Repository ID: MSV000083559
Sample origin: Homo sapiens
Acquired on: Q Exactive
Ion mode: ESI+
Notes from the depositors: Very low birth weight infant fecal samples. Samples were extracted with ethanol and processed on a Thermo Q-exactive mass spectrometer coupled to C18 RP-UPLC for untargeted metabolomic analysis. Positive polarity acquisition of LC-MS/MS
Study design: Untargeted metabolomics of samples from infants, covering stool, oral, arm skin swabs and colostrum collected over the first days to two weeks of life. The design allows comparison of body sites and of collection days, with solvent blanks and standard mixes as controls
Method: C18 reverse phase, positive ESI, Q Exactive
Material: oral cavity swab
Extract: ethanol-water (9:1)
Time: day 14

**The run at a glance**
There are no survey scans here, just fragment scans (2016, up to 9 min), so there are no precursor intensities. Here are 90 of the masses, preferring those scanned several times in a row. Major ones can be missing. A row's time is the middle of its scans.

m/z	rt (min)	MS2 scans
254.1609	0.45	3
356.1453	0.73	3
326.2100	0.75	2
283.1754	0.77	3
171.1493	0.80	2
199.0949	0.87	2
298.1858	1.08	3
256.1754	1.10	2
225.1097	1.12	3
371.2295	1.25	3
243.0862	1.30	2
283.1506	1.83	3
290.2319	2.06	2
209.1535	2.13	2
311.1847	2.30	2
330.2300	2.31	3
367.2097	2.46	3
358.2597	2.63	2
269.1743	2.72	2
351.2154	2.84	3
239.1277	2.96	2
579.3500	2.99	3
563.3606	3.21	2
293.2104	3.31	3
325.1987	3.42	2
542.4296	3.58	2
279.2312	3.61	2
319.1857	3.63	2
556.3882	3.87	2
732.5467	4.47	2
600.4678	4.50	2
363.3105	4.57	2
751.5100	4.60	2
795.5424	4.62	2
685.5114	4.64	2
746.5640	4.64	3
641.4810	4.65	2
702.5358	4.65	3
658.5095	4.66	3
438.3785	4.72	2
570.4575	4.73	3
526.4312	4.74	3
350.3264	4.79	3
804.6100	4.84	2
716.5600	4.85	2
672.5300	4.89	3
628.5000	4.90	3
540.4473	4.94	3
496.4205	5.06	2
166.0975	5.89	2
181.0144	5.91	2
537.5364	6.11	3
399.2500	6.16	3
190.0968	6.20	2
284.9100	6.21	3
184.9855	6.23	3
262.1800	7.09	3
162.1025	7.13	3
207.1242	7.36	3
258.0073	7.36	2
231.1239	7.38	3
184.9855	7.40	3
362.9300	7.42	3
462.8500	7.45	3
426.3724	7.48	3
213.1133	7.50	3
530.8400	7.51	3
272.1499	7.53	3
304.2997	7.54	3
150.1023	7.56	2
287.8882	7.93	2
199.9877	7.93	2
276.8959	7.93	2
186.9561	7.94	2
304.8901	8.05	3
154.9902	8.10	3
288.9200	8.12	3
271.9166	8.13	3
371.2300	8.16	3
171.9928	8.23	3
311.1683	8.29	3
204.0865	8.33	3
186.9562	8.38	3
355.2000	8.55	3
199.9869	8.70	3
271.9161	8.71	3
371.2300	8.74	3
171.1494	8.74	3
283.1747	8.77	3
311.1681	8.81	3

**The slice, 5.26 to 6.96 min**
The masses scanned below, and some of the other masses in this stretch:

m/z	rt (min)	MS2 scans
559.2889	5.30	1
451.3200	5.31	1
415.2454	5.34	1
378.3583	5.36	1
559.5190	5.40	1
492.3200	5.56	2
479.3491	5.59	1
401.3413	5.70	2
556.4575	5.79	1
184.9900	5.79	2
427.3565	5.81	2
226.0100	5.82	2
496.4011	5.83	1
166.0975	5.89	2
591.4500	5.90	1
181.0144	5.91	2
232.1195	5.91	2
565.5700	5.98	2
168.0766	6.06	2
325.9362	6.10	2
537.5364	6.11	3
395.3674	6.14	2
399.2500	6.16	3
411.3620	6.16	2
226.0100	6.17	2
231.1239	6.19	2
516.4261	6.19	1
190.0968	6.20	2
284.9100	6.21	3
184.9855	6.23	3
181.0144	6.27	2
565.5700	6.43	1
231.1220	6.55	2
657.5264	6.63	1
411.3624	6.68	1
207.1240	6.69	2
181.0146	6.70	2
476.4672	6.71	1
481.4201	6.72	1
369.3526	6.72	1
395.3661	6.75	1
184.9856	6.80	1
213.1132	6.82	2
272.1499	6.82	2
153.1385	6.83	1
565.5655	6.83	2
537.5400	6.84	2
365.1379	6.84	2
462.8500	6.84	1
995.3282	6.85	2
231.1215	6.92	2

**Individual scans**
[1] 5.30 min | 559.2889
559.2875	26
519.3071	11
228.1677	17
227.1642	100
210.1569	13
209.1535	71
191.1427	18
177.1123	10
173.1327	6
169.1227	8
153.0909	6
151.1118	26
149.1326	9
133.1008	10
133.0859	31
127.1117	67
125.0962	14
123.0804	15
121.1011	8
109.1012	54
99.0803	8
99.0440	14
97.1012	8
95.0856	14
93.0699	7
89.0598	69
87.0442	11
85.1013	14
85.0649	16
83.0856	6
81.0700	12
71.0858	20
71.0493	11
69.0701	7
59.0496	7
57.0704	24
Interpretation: Small ions: 173.1327 C13H17+, 169.1227 C10H17O2+, 149.1326 C11H17+, 133.1008 C10H13+, 121.1011 C9H13+, 109.1012 C8H13+, 97.1012 C7H13+, 95.0856 C7H11+, 93.0699 C7H9+, 89.0598 C4H9O2+, 87.0442 C4H7O2+, 85.1013 C6H13+, 83.0856 C6H11+, 81.0700 C6H9+, 71.0858 C5H11+, 71.0493 C4H7O+, 69.0701 C5H9+, 59.0496 C3H7O+, 57.0704 C4H9+. Candidate ion formulas, none certain: C31H43O9+ 0.44. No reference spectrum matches.

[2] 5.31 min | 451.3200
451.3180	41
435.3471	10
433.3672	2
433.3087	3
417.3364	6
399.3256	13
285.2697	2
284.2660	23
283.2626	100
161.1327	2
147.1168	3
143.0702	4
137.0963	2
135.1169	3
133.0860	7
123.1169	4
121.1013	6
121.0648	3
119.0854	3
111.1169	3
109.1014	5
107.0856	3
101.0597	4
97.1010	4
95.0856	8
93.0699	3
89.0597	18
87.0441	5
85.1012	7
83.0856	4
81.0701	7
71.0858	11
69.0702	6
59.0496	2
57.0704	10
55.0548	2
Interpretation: Level 4: C30H43O3+.
Peak formulas, by exact mass:
  57.0704 C4H9+
  69.0702 C5H9+
  71.0858 C5H11+
  81.0701 C6H9+
  85.1012 C6H13+
  87.0441 C4H7O2+
  95.0856 C7H11+
  97.1010 C7H13+
  101.0597 C5H9O2+
  109.1014 C8H13+
  121.1013 C9H13+
  283.2626 C18H35O2+
  451.3180 precursor

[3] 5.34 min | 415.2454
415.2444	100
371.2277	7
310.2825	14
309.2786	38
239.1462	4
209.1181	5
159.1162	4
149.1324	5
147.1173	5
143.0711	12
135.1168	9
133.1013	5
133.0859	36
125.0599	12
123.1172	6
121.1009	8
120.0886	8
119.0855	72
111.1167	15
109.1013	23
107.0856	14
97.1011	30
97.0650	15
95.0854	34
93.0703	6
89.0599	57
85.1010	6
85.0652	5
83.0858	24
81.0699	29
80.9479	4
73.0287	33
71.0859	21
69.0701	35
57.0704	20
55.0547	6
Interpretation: Small ions: 159.1162 C12H15+, 149.1324 C11H17+, 147.1173 C11H15+, 143.0711 C7H11O3+, 135.1168 C10H15+, 133.1013 C10H13+, 125.0599 C7H9O2+, 123.1172 C9H15+, 121.1009 C9H13+, 119.0855 C9H11+, 111.1167 C8H15+, 109.1013 C8H13+, 107.0856 C8H11+, 97.1011 C7H13+, 97.0650 C6H9O+, 95.0854 C7H11+, 93.0703 C7H9+, 89.0599 C4H9O2+, 85.1010 C6H13+, 85.0652 C5H9O+, 83.0858 C6H11+, 81.0699 C6H9+, 73.0287 C3H5O2+, 71.0859 C5H11+, 69.0701 C5H9+, 57.0704 C4H9+, 55.0547 C4H7+. No confident formula. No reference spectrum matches.

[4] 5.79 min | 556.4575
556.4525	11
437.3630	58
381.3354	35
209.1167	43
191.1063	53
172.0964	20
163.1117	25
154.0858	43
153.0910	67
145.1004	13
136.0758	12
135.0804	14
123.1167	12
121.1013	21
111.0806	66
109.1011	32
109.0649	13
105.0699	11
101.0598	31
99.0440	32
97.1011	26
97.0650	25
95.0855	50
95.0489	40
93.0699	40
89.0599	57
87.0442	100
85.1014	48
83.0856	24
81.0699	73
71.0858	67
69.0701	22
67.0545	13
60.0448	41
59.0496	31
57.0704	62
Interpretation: The ion is C32H62NO6+.
Peak formulas, by exact mass:
  57.0704 C4H9+
  59.0496 C3H7O+
  67.0545 C5H7+
  69.0701 C5H9+
  71.0858 C5H11+
  81.0699 C6H9+
  83.0856 C6H11+
  85.1014 C6H13+
  87.0442 C4H7O2+
  93.0699 C7H9+
  95.0489 C6H7O+
  95.0855 C7H11+
  97.0650 C6H9O+
  97.1011 C7H13+
  99.0440 C5H7O2+
  101.0598 C5H9O2+
  105.0699 C8H9+
  109.0649 C7H9O+
  109.1011 C8H13+
  111.0806 C7H11O+
  121.1013 C9H13+
  123.1167 C9H15+
  135.0804 C9H11O+
  145.1004 C11H13+
  153.0910 C9H13O2+
  154.0858 C8H12NO2+
  163.1117 C11H15O+
  172.0964 C8H14NO3+
  191.1063 C12H15O2+
  209.1167 C12H17O3+
  381.3354 C24H45O3+
  437.3630 C27H49O4+
  556.4525 precursor

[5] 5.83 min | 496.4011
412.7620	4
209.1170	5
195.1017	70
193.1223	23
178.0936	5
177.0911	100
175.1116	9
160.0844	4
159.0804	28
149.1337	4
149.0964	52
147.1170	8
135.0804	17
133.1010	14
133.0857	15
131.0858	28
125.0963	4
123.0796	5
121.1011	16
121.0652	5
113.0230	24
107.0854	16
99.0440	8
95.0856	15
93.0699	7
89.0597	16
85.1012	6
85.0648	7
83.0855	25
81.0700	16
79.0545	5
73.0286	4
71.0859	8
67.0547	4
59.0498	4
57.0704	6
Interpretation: Likely formula C29H50O5 ([M+NH4]+, ion C29H54NO5+).
Peak formulas, by exact mass:
  57.0704 C4H9+
  67.0547 C5H7+
  71.0859 C5H11+
  73.0286 C3H5O2+
  79.0545 C6H7+
  81.0700 C6H9+
  83.0855 C6H11+
  85.0648 C5H9O+
  85.1012 C6H13+
  93.0699 C7H9+
  95.0856 C7H11+
  99.0440 C5H7O2+
  107.0854 C8H11+
  113.0230 C5H5O3+
  121.0652 C8H9O+
  121.1011 C9H13+
  123.0796 C8H11O+
  125.0963 C8H13O+
  131.0858 C10H11+
  133.1010 C10H13+
  135.0804 C9H11O+
  147.1170 C11H15+
  149.0964 C10H13O+
  159.0804 C11H11O+
  175.1116 C12H15O+
  177.0911 C11H13O2+
  193.1223 C12H17O2+
  195.1017 C11H15O3+
  209.1170 C12H17O3+

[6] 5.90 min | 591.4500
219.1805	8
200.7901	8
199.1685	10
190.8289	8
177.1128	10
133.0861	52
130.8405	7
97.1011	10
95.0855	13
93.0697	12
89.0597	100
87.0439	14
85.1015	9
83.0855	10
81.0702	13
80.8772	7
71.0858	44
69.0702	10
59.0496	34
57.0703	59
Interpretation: Small ions: 133.0861 C6H13O3+, 97.1011 C7H13+, 95.0855 C7H11+, 93.0697 C7H9+, 89.0597 C4H9O2+, 87.0439 C4H7O2+, 85.1015 C6H13+, 83.0855 C6H11+, 81.0702 C6H9+, 71.0858 C5H11+, 69.0702 C5H9+, 59.0496 C3H7O+, 57.0703 C4H9+. Candidate ion formulas, none certain: C32H63O9+ 0.10. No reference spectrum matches.

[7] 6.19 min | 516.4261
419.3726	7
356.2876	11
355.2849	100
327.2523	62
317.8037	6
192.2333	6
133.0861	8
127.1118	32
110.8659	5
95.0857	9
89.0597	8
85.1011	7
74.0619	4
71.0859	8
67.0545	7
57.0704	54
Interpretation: The ion is C29H58NO6+. Likely class: Glycerolipids.
Peak formulas, by exact mass:
  57.0704 C4H9+
  67.0545 C5H7+
  71.0859 C5H11+
  85.1011 C6H13+
  95.0857 C7H11+
  127.1118 C8H15O+
  327.2523 C19H35O4+
  355.2849 C21H39O4+
  419.3726 C24H51O5+ (loss of C5H7NO)

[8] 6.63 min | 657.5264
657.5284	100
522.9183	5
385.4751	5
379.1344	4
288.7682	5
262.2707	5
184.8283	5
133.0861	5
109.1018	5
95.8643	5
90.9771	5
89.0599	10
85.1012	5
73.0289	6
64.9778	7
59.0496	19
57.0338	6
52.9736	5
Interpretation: Likely formula C36H74O8 ([M+Na]+, ion C36H74NaO8+). Another ion of the same compound would help confirm this.
Peak formulas, by exact mass:
  57.0338 C3H5O+
  59.0496 C3H7O+
  73.0289 C3H5O2+
  85.1012 C6H13+
  109.1018 C8H13+
  657.5284 precursor

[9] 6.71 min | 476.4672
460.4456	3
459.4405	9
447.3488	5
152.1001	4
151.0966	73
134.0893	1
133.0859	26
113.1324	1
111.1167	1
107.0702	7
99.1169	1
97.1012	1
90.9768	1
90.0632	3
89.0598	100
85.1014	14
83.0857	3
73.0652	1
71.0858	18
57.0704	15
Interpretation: [M+NH4]+ of C28H58O4; a weak lead is 2-[2-(2-docosoxyethoxy)ethoxy]ethanol, CCCCCCCCCCCCCCCCCCCCCCOCCOCCOCCO or something close to it. Likely class: Organooxygen compounds.
Peak formulas, by exact mass:
  57.0704 C4H9+
  71.0858 C5H11+
  85.1014 C6H13+
  107.0702 C4H11O3+
  151.0966 C6H15O4+
  459.4405 C28H59O4+ (loss of NH3)

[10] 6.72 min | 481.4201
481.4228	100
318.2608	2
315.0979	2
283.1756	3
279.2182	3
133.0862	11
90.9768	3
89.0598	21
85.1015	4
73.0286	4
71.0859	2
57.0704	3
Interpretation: Appears at about the same time as scan 9, and together they fit one molecule, C28H58O4, as [M+NH4]+ there and [M+Na]+ here. So this ion is probably C28H58NaO4+.
Peak formulas, by exact mass:
  57.0704 C4H9+
  71.0859 C5H11+
  73.0286 C3H5O2+
  85.1015 C6H13+
  481.4228 precursor
Structure candidates for C28H58O4 [M+Na]+, most likely first:
  44% 2-[2-(2-docosoxyethoxy)ethoxy]ethanol, CCCCCCCCCCCCCCCCCCCCCCOCCOCCOCCO
  4% 1-[2-[2-(2-decoxyethoxy)ethoxy]ethoxy]dodecane, CCCCCCCCCCCCOCCOCCOCCOCCCCCCCCCC
  52% something else

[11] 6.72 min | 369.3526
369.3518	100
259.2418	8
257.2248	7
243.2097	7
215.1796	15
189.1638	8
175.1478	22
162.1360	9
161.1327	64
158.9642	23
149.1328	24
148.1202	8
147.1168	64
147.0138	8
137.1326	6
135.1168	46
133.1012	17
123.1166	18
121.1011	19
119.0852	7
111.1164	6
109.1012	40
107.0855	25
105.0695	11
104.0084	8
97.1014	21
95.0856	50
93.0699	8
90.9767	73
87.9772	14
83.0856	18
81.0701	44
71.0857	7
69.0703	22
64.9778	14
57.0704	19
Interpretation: The ion is C27H45+. Likely class: Steroids and steroid derivatives.
Peak formulas, by exact mass:
  57.0704 C4H9+
  69.0703 C5H9+
  71.0857 C5H11+
  81.0701 C6H9+
  83.0856 C6H11+
  93.0699 C7H9+
  95.0856 C7H11+
  97.1014 C7H13+
  105.0695 C8H9+
  107.0855 C8H11+
  109.1012 C8H13+
  111.1164 C8H15+
  119.0852 C9H11+
  121.1011 C9H13+
  123.1166 C9H15+
  133.1012 C10H13+
  135.1168 C10H15+
  137.1326 C10H17+
  147.1168 C11H15+
  149.1328 C11H17+
  161.1327 C12H17+
  175.1478 C13H19+
  189.1638 C14H21+
  215.1796 C16H23+
  243.2097 C18H27+
  259.2418 C19H31+
  369.3518 precursor

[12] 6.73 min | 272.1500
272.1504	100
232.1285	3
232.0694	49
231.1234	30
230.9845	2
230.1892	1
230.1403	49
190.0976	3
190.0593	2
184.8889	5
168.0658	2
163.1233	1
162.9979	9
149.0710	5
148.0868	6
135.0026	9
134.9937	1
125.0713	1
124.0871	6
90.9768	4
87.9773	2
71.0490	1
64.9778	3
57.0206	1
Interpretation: Ion formula probably C14H18N5O+. Another ion of the same compound would help confirm this.
Peak formulas, by exact mass:
  124.0871 C6H10N3+
  148.0868 C8H10N3+
  149.0710 C8H9N2O+
  190.0976 C10H12N3O+ (loss of C4H6N2)
  230.1403 C12H16N5+ (loss of C2H2O)
  231.1234 C12H15N4O+ (loss of C2H3N)
  272.1504 precursor

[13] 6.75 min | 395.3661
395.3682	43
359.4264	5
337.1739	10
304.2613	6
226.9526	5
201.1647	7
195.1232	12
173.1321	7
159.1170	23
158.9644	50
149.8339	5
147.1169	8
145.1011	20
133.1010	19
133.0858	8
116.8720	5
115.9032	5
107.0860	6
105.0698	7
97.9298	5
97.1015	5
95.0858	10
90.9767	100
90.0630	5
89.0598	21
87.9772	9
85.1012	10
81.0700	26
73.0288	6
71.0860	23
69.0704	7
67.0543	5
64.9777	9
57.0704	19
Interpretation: The ion is C29H47+. A better scan would help confirm this.

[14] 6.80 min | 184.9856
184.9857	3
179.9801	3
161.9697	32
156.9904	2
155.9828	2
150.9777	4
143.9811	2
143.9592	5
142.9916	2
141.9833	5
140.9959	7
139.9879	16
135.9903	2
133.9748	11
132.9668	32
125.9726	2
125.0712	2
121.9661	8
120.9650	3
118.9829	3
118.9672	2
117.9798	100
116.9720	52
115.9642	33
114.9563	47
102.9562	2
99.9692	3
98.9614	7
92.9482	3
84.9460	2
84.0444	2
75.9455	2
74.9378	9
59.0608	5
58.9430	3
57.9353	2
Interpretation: Likely inorganic or metal-containing ion.

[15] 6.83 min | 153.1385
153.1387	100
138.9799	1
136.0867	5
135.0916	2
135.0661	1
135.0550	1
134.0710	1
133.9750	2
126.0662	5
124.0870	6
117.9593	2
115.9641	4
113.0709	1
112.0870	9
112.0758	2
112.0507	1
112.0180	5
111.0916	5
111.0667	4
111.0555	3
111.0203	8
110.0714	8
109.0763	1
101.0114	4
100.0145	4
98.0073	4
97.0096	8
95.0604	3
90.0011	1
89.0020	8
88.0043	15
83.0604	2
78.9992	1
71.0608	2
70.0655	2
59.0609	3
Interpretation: Ion formula probably C9H17N2+. A better scan would help confirm this.

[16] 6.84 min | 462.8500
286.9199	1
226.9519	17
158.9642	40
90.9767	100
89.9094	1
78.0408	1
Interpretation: Reads as salt cluster ion (C4H8O10Cl2Na6K+).

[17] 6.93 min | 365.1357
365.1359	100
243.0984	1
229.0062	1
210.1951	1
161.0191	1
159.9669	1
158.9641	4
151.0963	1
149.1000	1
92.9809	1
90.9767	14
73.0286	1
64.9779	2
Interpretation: Ion formula probably C20H22NaO5+. Another ion of the same compound would help confirm this.

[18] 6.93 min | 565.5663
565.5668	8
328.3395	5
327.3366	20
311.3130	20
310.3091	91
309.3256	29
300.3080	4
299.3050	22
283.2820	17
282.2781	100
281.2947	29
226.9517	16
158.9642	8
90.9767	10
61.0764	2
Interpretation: [M+H]+ of C36H72N2O2; probably N-[2-(hexadecanoylamino)ethyl]octadecanamide, CCCCCCCCCCCCCCCCCC(=O)NCCNC(=O)CCCCCCCCCCCCCCC or a near isomer.
Peak formulas, by exact mass:
  281.2947 C18H37N2+
  282.2781 C18H36NO+
  299.3050 C18H39N2O+
  309.3256 C20H41N2+
  310.3091 C20H40NO+
  327.3366 C20H43N2O+
  565.5668 precursor

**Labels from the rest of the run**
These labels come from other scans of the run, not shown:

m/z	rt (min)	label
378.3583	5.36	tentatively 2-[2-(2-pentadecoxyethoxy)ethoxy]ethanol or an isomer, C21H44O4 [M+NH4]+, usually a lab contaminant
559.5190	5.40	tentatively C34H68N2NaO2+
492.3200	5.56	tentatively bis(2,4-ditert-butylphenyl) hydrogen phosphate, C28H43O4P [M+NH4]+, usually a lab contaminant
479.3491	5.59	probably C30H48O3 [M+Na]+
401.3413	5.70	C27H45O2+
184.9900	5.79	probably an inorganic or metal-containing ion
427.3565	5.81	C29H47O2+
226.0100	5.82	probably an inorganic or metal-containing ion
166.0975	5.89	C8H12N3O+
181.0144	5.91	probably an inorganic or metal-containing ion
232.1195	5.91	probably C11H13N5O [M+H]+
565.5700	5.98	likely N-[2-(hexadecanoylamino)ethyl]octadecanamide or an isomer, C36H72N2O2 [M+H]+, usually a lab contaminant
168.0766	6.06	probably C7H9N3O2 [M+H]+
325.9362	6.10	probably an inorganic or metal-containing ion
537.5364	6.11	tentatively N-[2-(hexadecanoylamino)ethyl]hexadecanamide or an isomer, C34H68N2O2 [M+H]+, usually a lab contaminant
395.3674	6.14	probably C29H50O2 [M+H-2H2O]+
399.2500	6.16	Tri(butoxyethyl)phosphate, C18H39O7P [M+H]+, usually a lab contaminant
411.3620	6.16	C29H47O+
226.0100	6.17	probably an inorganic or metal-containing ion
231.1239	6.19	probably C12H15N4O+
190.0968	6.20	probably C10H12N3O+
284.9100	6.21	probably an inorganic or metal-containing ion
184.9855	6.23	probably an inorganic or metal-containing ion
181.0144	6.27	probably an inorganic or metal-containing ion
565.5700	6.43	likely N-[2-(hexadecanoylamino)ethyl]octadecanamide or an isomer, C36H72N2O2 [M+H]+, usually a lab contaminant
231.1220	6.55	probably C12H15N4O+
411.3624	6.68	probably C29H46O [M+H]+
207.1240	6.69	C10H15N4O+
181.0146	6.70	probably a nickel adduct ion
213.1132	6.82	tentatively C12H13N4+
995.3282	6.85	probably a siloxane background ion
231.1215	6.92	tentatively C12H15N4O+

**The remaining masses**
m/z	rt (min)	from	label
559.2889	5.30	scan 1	not assigned
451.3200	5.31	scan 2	C30H43O3+
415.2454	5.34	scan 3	not assigned
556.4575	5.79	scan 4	C32H62NO6+
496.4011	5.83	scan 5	probably C29H50O5 [M+NH4]+
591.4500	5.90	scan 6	not assigned
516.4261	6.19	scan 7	C29H58NO6+
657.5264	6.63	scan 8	probably C36H74O8 [M+Na]+
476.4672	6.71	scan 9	tentatively 2-[2-(2-docosoxyethoxy)ethoxy]ethanol or an isomer, C28H58O4 [M+NH4]+, usually a lab contaminant
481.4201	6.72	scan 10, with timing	probably [M+Na]+ of the molecule that gives 476.4672 (tentatively 2-[2-(2-docosoxyethoxy)ethoxy]ethanol or an isomer), usually a lab contaminant
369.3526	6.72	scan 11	C27H45+
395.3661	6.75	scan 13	probably C29H47+
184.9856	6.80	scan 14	probably an inorganic or metal-containing ion
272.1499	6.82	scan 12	tentatively C14H18N5O+
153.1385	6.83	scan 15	tentatively C9H17N2+
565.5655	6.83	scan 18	likely N-[2-(hexadecanoylamino)ethyl]octadecanamide or an isomer, C36H72N2O2 [M+H]+, usually a lab contaminant
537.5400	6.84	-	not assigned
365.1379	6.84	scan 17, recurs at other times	tentatively C20H22NaO5+ (perhaps background, or a peak's tail)
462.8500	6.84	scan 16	probably a salt cluster ion

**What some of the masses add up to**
- At 6.71 min, 2 masses probably come from one molecule, tentatively 2-[2-(2-docosoxyethoxy)ethoxy]ethanol or an isomer (C28H58O4), usually a lab contaminant: 476.4672 [M+NH4]+ and 481.4201 [M+Na]+.